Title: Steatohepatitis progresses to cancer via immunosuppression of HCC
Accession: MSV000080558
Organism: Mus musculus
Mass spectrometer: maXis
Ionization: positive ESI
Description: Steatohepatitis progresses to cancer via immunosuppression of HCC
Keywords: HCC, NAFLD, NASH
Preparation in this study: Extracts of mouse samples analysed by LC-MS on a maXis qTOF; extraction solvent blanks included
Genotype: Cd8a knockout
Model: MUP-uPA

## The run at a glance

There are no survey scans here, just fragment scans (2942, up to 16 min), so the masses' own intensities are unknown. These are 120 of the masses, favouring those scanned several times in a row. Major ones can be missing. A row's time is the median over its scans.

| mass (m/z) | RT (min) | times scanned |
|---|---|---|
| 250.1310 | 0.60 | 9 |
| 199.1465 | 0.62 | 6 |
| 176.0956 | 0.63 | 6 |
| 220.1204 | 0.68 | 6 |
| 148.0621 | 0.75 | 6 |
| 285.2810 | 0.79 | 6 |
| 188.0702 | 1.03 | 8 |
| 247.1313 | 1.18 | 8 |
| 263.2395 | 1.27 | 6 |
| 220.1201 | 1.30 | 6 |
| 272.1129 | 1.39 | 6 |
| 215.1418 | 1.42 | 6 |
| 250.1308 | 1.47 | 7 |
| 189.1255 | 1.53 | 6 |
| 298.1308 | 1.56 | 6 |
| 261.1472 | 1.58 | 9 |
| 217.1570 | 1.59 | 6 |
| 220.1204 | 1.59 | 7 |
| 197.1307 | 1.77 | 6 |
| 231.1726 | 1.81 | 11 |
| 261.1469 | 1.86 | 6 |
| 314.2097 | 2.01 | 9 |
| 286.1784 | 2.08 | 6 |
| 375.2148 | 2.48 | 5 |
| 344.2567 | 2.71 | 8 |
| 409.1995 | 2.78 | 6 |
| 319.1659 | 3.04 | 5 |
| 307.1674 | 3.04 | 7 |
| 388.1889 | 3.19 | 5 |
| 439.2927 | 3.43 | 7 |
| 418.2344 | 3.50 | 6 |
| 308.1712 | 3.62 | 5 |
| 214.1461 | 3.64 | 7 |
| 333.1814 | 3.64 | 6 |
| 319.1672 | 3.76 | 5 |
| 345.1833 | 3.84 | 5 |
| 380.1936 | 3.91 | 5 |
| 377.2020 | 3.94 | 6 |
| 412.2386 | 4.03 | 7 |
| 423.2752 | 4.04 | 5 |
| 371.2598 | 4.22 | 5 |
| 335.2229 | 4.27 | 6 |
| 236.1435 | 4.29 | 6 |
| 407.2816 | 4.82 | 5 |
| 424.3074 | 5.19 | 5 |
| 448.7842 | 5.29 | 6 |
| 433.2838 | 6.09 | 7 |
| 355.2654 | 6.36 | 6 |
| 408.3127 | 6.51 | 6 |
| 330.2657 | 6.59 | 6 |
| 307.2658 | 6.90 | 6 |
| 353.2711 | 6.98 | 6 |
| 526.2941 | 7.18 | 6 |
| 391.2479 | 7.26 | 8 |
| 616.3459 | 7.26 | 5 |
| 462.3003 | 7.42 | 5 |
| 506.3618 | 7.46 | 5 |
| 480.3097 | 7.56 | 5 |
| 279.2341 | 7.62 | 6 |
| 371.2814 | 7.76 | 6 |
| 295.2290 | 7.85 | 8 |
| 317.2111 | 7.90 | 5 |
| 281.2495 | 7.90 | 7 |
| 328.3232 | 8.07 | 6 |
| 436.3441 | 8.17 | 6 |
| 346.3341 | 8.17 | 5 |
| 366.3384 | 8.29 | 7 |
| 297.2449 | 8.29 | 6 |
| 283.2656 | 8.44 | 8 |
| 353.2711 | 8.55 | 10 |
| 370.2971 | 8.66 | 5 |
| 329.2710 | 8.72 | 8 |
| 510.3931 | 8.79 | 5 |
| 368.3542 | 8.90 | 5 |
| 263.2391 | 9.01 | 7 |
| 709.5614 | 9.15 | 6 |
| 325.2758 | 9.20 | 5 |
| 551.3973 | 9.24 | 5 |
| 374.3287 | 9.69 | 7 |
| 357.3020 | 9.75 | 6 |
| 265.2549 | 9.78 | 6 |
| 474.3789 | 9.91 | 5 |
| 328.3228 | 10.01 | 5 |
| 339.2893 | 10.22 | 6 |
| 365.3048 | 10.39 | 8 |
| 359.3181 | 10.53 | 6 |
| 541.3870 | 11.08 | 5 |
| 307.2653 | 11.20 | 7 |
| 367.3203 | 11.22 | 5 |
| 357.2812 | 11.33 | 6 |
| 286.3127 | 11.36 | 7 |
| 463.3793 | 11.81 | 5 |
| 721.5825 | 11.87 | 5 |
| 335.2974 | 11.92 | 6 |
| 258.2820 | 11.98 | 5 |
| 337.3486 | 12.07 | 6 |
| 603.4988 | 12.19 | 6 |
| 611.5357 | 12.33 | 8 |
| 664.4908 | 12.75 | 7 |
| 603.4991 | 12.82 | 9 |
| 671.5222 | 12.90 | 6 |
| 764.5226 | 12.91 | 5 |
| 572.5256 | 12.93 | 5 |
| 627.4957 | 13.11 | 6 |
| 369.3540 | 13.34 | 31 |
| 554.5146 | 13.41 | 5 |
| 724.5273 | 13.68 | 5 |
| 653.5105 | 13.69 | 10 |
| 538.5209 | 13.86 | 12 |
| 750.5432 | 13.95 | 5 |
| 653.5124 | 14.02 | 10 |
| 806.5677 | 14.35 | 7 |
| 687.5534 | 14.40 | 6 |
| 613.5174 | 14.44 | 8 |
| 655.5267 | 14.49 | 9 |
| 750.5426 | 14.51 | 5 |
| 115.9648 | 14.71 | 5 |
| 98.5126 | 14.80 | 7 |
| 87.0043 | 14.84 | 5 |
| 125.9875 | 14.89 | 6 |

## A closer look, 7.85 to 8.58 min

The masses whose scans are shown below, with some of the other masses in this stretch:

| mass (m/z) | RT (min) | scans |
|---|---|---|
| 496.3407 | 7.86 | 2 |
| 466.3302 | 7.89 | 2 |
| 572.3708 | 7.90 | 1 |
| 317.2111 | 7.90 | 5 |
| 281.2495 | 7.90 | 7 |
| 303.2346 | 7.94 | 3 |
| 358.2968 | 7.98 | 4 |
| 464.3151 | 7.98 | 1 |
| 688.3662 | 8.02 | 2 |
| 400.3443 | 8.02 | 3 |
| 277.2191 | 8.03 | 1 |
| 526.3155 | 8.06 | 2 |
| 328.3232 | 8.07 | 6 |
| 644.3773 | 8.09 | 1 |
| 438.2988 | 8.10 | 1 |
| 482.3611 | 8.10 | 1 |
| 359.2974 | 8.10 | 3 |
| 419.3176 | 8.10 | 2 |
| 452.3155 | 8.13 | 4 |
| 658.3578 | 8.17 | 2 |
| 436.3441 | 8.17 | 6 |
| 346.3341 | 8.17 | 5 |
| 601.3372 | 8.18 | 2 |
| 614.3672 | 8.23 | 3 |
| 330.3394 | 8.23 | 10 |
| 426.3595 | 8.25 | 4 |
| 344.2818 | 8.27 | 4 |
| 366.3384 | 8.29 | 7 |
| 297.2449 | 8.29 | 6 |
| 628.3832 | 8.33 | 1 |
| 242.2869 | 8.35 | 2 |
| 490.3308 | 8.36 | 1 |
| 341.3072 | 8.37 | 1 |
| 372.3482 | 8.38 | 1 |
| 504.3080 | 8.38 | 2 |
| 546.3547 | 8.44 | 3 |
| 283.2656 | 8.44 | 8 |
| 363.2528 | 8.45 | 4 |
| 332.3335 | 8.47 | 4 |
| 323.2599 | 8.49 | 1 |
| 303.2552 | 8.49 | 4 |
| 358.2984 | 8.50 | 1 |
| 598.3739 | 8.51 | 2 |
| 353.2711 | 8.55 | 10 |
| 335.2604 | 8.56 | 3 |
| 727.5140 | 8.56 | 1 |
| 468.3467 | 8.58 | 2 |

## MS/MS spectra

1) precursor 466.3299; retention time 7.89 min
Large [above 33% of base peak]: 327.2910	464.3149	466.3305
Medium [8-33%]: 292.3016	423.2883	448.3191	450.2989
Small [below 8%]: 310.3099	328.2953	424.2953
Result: Composition C23H49NO6P+; not identified further.
Fragment ions: 292.3016 C20H38N+; 310.3099 C20H40NO+; 327.2910 C20H39O3+; 423.2883 C21H44O6P+; 448.3191 C23H47NO5P+; 450.2989 C22H45NO6P+; 466.3305 C23H49NO6P+ precursor

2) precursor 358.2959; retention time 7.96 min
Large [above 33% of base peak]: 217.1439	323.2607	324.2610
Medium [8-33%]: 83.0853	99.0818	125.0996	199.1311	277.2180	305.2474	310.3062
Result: Ion C20H40NO4+, likely [M+NH4]+ of C20H36O4; structure open.
Fragment ions: 83.0853 C6H11+; 99.0818 C6H11O+; 217.1439 C11H21O4+; 277.2180 C18H29O2+; 305.2474 C20H33O2+; 323.2607 C20H35O3+

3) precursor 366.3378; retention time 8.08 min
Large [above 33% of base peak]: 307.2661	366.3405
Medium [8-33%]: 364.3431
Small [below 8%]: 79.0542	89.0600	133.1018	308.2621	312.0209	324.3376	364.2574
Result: Ion formula probably C23H44NO2+. This scan alone may not settle the call.
Fragment ions: 79.0542 C6H7+; 133.1018 C10H13+; 307.2661 C20H35O2+; 308.2621 C19H34NO2+; 366.3405 C23H44NO2+ precursor

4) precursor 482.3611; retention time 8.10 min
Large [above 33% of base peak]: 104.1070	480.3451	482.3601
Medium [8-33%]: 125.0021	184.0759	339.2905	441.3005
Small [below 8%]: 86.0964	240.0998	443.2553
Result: Composition C24H53NO6P+; not identified further.

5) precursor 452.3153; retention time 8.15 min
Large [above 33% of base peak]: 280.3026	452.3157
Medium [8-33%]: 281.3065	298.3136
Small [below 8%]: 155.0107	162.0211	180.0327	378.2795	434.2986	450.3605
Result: Likely the lipid LPE O-17:1 (C22H46NO6P, [M+H]+).
Fragment ions: 155.0107 C3H8O5P+; 280.3026 C19H38N+; 298.3136 C19H40NO+; 378.2795 C19H41NO4P+; 452.3157 C22H47NO6P+ precursor

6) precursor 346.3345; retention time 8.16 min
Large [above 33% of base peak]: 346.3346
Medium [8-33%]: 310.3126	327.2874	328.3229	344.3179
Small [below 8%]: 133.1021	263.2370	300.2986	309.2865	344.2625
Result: Ion formula probably C20H44NO3+. This scan alone may not settle the call.

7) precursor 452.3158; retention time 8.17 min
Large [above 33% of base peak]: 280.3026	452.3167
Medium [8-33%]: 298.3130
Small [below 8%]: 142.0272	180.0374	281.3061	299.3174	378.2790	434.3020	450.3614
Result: Likely the lipid LPE O-17:1 (C22H46NO6P, [M+H]+).
Fragment ions: 142.0272 C2H9NO4P+; 280.3026 C19H38N+; 298.3130 C19H40NO+; 378.2790 C19H41NO4P+; 434.3020 C22H45NO5P+; 452.3167 C22H47NO6P+ precursor

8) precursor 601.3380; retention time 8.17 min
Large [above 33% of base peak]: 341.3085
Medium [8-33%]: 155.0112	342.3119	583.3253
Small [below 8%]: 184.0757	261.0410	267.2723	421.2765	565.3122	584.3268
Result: Likely the lipid LPI 18:0 (C27H53O12P, [M+H]+).
Fragment ions: 155.0112 C3H8O5P+; 341.3085 C21H41O3+; 421.2765 C21H42O6P+; 583.3253 C27H52O11P+

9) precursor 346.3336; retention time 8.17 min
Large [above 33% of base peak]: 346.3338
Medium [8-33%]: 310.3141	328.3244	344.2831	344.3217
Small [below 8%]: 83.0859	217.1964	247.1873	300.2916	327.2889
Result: Ion formula probably C20H44NO3+.

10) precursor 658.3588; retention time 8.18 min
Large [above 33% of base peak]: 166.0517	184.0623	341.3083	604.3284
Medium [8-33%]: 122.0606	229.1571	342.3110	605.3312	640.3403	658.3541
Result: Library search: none. Formula candidates: C34H53NNaO10+, score 0.09. Neutral losses: 3 H2O to 604.3284.

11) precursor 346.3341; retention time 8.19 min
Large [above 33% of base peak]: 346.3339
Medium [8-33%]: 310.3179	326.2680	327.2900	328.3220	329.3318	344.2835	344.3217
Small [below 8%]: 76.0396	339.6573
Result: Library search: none. Formula: undetermined. Neutral losses: H2O to 328.3220. Small ions: 76.0396 C2H6NO2+.

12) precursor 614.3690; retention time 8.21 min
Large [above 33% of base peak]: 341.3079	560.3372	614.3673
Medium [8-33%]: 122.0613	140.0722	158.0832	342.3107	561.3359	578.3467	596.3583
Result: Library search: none. Formula candidates: C35H52NO8+, score 0.54. If right, neutral C35H51NO8, [M+H]+. Assuming C35H52NO8+: peaks explained: 596.3583 C35H50NO7+, 578.3467 C35H48NO6+, 560.3372 C35H46NO5+, 341.3079 C21H41O3+, 158.0832 C7H12NO3+, 140.0722 C7H10NO2+, 122.0613 C7H8NO+. Neutral losses: H2O to 596.3583, 2 H2O to 578.3467, 3 H2O to 560.3372.

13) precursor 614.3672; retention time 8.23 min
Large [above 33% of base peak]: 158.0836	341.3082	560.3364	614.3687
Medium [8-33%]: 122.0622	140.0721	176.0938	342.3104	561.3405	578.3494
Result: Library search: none. Formula candidates: C28H57NO11P+, score 0.80; C30H52N3O10+, score 0.18. If right, neutral C28H56NO11P, [M+H]+. Assuming C28H57NO11P+: assigned product ions: 578.3494 C28H53NO9P+, 560.3364 C28H51NO8P+, 341.3082 C21H41O3+, 176.0938 C7H14NO4+, 158.0836 C7H12NO3+, 140.0721 C7H10NO2+, 122.0622 C7H8NO+. Neutral losses: 2 H2O to 578.3494, 3 H2O to 560.3364.

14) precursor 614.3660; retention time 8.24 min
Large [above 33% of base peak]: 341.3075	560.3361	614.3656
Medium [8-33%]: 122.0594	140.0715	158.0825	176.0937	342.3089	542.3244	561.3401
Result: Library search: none. Formula: undetermined. Neutral losses: 3 H2O to 560.3361.

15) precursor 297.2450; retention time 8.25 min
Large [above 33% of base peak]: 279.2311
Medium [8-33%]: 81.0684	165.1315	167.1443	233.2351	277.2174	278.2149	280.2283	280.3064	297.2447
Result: Ion formula probably C18H33O3+. Likely class: Fatty Acyls.
Fragment ions: 81.0684 C6H9+; 167.1443 C11H19O+; 279.2311 C18H31O2+; 297.2447 C18H33O3+ precursor

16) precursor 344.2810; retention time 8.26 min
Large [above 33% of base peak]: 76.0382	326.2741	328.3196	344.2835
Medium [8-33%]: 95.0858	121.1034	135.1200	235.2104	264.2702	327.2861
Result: Ion formula probably C19H38NO4+.
Fragment ions: 76.0382 C2H6NO2+; 95.0858 C7H11+; 121.1034 C9H13+; 264.2702 C18H34N+; 326.2741 C19H36NO3+; 344.2835 C19H38NO4+ precursor

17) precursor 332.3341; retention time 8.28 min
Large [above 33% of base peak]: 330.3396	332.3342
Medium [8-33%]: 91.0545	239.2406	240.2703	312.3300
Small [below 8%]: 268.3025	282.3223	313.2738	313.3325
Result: Composition C23H42N+; not identified further.

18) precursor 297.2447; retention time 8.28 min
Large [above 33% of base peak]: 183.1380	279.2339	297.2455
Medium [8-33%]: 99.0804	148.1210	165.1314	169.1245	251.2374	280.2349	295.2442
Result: Ion formula probably C18H33O3+.
Fragment ions: 99.0804 C6H11O+; 169.1245 C10H17O2+; 183.1380 C11H19O2+; 251.2374 C17H31O+; 279.2339 C18H31O2+; 297.2455 C18H33O3+ precursor

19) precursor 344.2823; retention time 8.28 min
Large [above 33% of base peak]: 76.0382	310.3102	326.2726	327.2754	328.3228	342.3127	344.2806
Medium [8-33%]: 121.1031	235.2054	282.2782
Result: Ion formula probably C19H38NO4+.
Fragment ions: 76.0382 C2H6NO2+; 121.1031 C9H13+; 235.2054 C16H27O+; 282.2782 C18H36NO+; 326.2726 C19H36NO3+; 344.2806 C19H38NO4+ precursor

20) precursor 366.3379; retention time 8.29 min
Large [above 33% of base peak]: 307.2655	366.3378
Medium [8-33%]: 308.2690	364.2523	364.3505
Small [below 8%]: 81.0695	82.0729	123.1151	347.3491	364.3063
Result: Ion formula probably C23H44NO2+.
Fragment ions: 81.0695 C6H9+; 307.2655 C20H35O2+; 366.3378 C23H44NO2+ precursor

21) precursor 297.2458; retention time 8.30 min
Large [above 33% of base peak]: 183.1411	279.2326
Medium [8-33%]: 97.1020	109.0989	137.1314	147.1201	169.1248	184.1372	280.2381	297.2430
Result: Ion formula probably C18H33O3+.
Fragment ions: 97.1020 C7H13+; 137.1314 C10H17+; 169.1248 C10H17O2+; 183.1411 C11H19O2+; 279.2326 C18H31O2+; 297.2430 C18H33O3+ precursor

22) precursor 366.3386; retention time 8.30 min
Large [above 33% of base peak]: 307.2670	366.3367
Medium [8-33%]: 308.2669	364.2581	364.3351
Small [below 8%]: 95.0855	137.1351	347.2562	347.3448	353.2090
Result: Ion formula probably C23H44NO2+.
Fragment ions: 95.0855 C7H11+; 137.1351 C10H17+; 307.2670 C20H35O2+; 366.3367 C23H44NO2+ precursor

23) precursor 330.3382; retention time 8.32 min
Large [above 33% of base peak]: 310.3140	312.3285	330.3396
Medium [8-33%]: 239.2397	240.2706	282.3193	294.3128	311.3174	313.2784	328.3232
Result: Ion formula probably C20H44NO2+.

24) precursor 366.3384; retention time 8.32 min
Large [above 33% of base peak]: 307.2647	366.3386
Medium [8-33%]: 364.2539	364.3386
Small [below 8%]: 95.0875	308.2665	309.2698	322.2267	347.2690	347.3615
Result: Ion formula probably C23H44NO2+. This scan alone may not settle the call.
Fragment ions: 95.0875 C7H11+; 307.2647 C20H35O2+; 366.3386 C23H44NO2+ precursor

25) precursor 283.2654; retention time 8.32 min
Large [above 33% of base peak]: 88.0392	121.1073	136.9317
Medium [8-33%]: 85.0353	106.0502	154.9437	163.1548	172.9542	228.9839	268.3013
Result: Ion formula probably C18H35O2+. This scan alone may not settle the call. Some main peaks are unassigned, so the spectrum may be mixed.

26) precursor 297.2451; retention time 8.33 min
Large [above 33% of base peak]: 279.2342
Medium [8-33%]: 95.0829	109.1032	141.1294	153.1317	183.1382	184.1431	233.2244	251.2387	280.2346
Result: Ion formula probably C18H33O3+.
Fragment ions: 109.1032 C8H13+; 141.1294 C9H17O+; 183.1382 C11H19O2+; 251.2387 C17H31O+; 279.2342 C18H31O2+

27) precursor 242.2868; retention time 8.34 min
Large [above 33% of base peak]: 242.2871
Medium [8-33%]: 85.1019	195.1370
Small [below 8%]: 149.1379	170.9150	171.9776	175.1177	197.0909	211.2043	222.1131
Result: Ion formula probably C16H36N+.

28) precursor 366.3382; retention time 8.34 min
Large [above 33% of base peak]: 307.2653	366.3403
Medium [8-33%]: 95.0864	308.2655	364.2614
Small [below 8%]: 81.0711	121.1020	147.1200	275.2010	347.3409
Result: Ion formula probably C23H44NO2+. This scan alone may not settle the call.
Fragment ions: 81.0711 C6H9+; 95.0864 C7H11+; 121.1020 C9H13+; 307.2653 C20H35O2+; 366.3403 C23H44NO2+ precursor

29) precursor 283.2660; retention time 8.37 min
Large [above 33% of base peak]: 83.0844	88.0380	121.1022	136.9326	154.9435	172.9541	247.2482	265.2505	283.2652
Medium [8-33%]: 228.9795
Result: Composition C18H35O2+; not identified further. This scan alone may not settle the call. Some main peaks are unassigned, so the spectrum may be mixed.

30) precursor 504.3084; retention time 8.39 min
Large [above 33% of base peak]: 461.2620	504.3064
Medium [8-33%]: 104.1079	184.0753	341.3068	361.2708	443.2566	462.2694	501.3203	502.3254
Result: Likely the lipid LPE 18:0 (C23H48NO7P, [M+Na]+).
Fragment ions: 104.1079 C5H14NO+; 341.3068 C21H41O3+; 443.2566 C21H41NaO6P+; 461.2620 C21H43NaO7P+; 504.3064 C23H48NNaO7P+ precursor

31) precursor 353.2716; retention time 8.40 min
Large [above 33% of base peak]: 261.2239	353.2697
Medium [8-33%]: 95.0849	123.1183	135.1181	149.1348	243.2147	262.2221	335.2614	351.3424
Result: Tentatively the lipid MG 18:3 (C21H36O4, [M+H]+).
Fragment ions: 95.0849 C7H11+; 123.1183 C9H15+; 135.1181 C10H15+; 149.1348 C11H17+; 243.2147 C18H27+; 261.2239 C18H29O+; 335.2614 C21H35O3+; 353.2697 C21H37O4+ precursor

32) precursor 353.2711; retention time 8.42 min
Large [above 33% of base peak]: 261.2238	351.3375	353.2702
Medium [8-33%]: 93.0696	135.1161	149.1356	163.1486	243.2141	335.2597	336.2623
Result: Ion C21H37O4+, likely [M+H]+ of C21H36O4; structure open.
Fragment ions: 93.0696 C7H9+; 135.1161 C10H15+; 163.1486 C12H19+; 243.2141 C18H27+; 261.2238 C18H29O+; 335.2597 C21H35O3+; 353.2702 C21H37O4+ precursor

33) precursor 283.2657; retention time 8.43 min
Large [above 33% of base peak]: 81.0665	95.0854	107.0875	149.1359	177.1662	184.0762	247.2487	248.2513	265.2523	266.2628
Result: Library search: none. Formula: undetermined.

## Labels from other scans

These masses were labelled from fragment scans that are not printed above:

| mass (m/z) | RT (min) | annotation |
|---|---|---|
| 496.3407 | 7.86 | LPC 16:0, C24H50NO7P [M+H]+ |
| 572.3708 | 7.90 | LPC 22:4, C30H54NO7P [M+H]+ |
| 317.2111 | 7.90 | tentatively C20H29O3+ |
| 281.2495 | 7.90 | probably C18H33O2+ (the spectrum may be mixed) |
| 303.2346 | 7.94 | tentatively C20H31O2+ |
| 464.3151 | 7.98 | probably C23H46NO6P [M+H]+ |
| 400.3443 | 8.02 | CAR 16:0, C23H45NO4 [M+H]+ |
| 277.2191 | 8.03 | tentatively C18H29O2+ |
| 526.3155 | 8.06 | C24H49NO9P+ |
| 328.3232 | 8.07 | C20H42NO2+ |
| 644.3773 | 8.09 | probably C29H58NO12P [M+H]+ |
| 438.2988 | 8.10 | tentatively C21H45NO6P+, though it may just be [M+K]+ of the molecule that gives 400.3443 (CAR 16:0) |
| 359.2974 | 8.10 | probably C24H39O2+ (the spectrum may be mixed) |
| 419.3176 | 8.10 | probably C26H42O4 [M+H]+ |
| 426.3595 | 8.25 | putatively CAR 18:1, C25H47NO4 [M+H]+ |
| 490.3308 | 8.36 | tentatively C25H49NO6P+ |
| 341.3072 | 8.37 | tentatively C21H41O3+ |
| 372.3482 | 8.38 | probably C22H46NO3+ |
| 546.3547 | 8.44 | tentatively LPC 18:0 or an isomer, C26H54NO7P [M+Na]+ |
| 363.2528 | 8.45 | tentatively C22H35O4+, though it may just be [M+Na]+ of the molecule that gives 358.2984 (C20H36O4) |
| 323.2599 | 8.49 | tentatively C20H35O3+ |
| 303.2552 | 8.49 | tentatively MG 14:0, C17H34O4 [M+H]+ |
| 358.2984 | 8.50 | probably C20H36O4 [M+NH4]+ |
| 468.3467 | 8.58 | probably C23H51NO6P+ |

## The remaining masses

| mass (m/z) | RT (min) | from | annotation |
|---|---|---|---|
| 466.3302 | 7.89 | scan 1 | C23H49NO6P+ |
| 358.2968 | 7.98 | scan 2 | probably C20H36O4 [M+NH4]+ |
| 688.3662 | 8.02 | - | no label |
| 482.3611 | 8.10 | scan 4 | probably C24H53NO6P+ |
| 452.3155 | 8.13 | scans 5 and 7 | likely LPE O-17:1, C22H46NO6P [M+H]+ |
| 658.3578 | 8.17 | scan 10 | no label |
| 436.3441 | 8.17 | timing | probably [M+NH4]+ of the molecule that gives 419.3176 (C26H42O4) |
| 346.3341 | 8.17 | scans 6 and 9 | tentatively C20H44NO3+ |
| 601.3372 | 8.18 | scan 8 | likely LPI 18:0, C27H53O12P [M+H]+ |
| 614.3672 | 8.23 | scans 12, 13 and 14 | no label |
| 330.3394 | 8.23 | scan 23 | tentatively C20H44NO2+ |
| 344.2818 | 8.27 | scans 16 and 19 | tentatively C19H38NO4+ |
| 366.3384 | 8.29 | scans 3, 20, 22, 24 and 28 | tentatively C23H44NO2+ |
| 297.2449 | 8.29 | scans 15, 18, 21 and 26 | tentatively C18H33O3+ |
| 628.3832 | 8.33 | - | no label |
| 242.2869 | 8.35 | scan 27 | tentatively C16H36N+ |
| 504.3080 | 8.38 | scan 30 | likely LPE 18:0, C23H48NO7P [M+Na]+ |
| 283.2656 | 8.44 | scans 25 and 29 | tentatively C18H35O2+ (the spectrum may be mixed) |
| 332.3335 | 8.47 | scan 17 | probably C23H42N+ |
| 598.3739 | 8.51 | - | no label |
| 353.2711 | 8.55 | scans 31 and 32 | tentatively MG 18:3, C21H36O4 [M+H]+ |
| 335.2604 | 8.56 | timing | probably [M+H-H2O]+ of the molecule that gives 353.2711 (tentatively MG 18:3) |
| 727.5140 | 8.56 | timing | probably [2M+Na]+ of the molecule that gives 353.2711 (tentatively MG 18:3) |

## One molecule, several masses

- At 8.10 min, 2 masses probably come from one molecule, C26H42O4: 419.3176 [M+H]+ and 436.3441 [M+NH4]+.
- At 8.55 min, 3 masses probably come from one molecule, tentatively MG 18:3 (C21H36O4): 353.2711 [M+H]+, 335.2604 [M+H-H2O]+ and 727.5140 [2M+Na]+.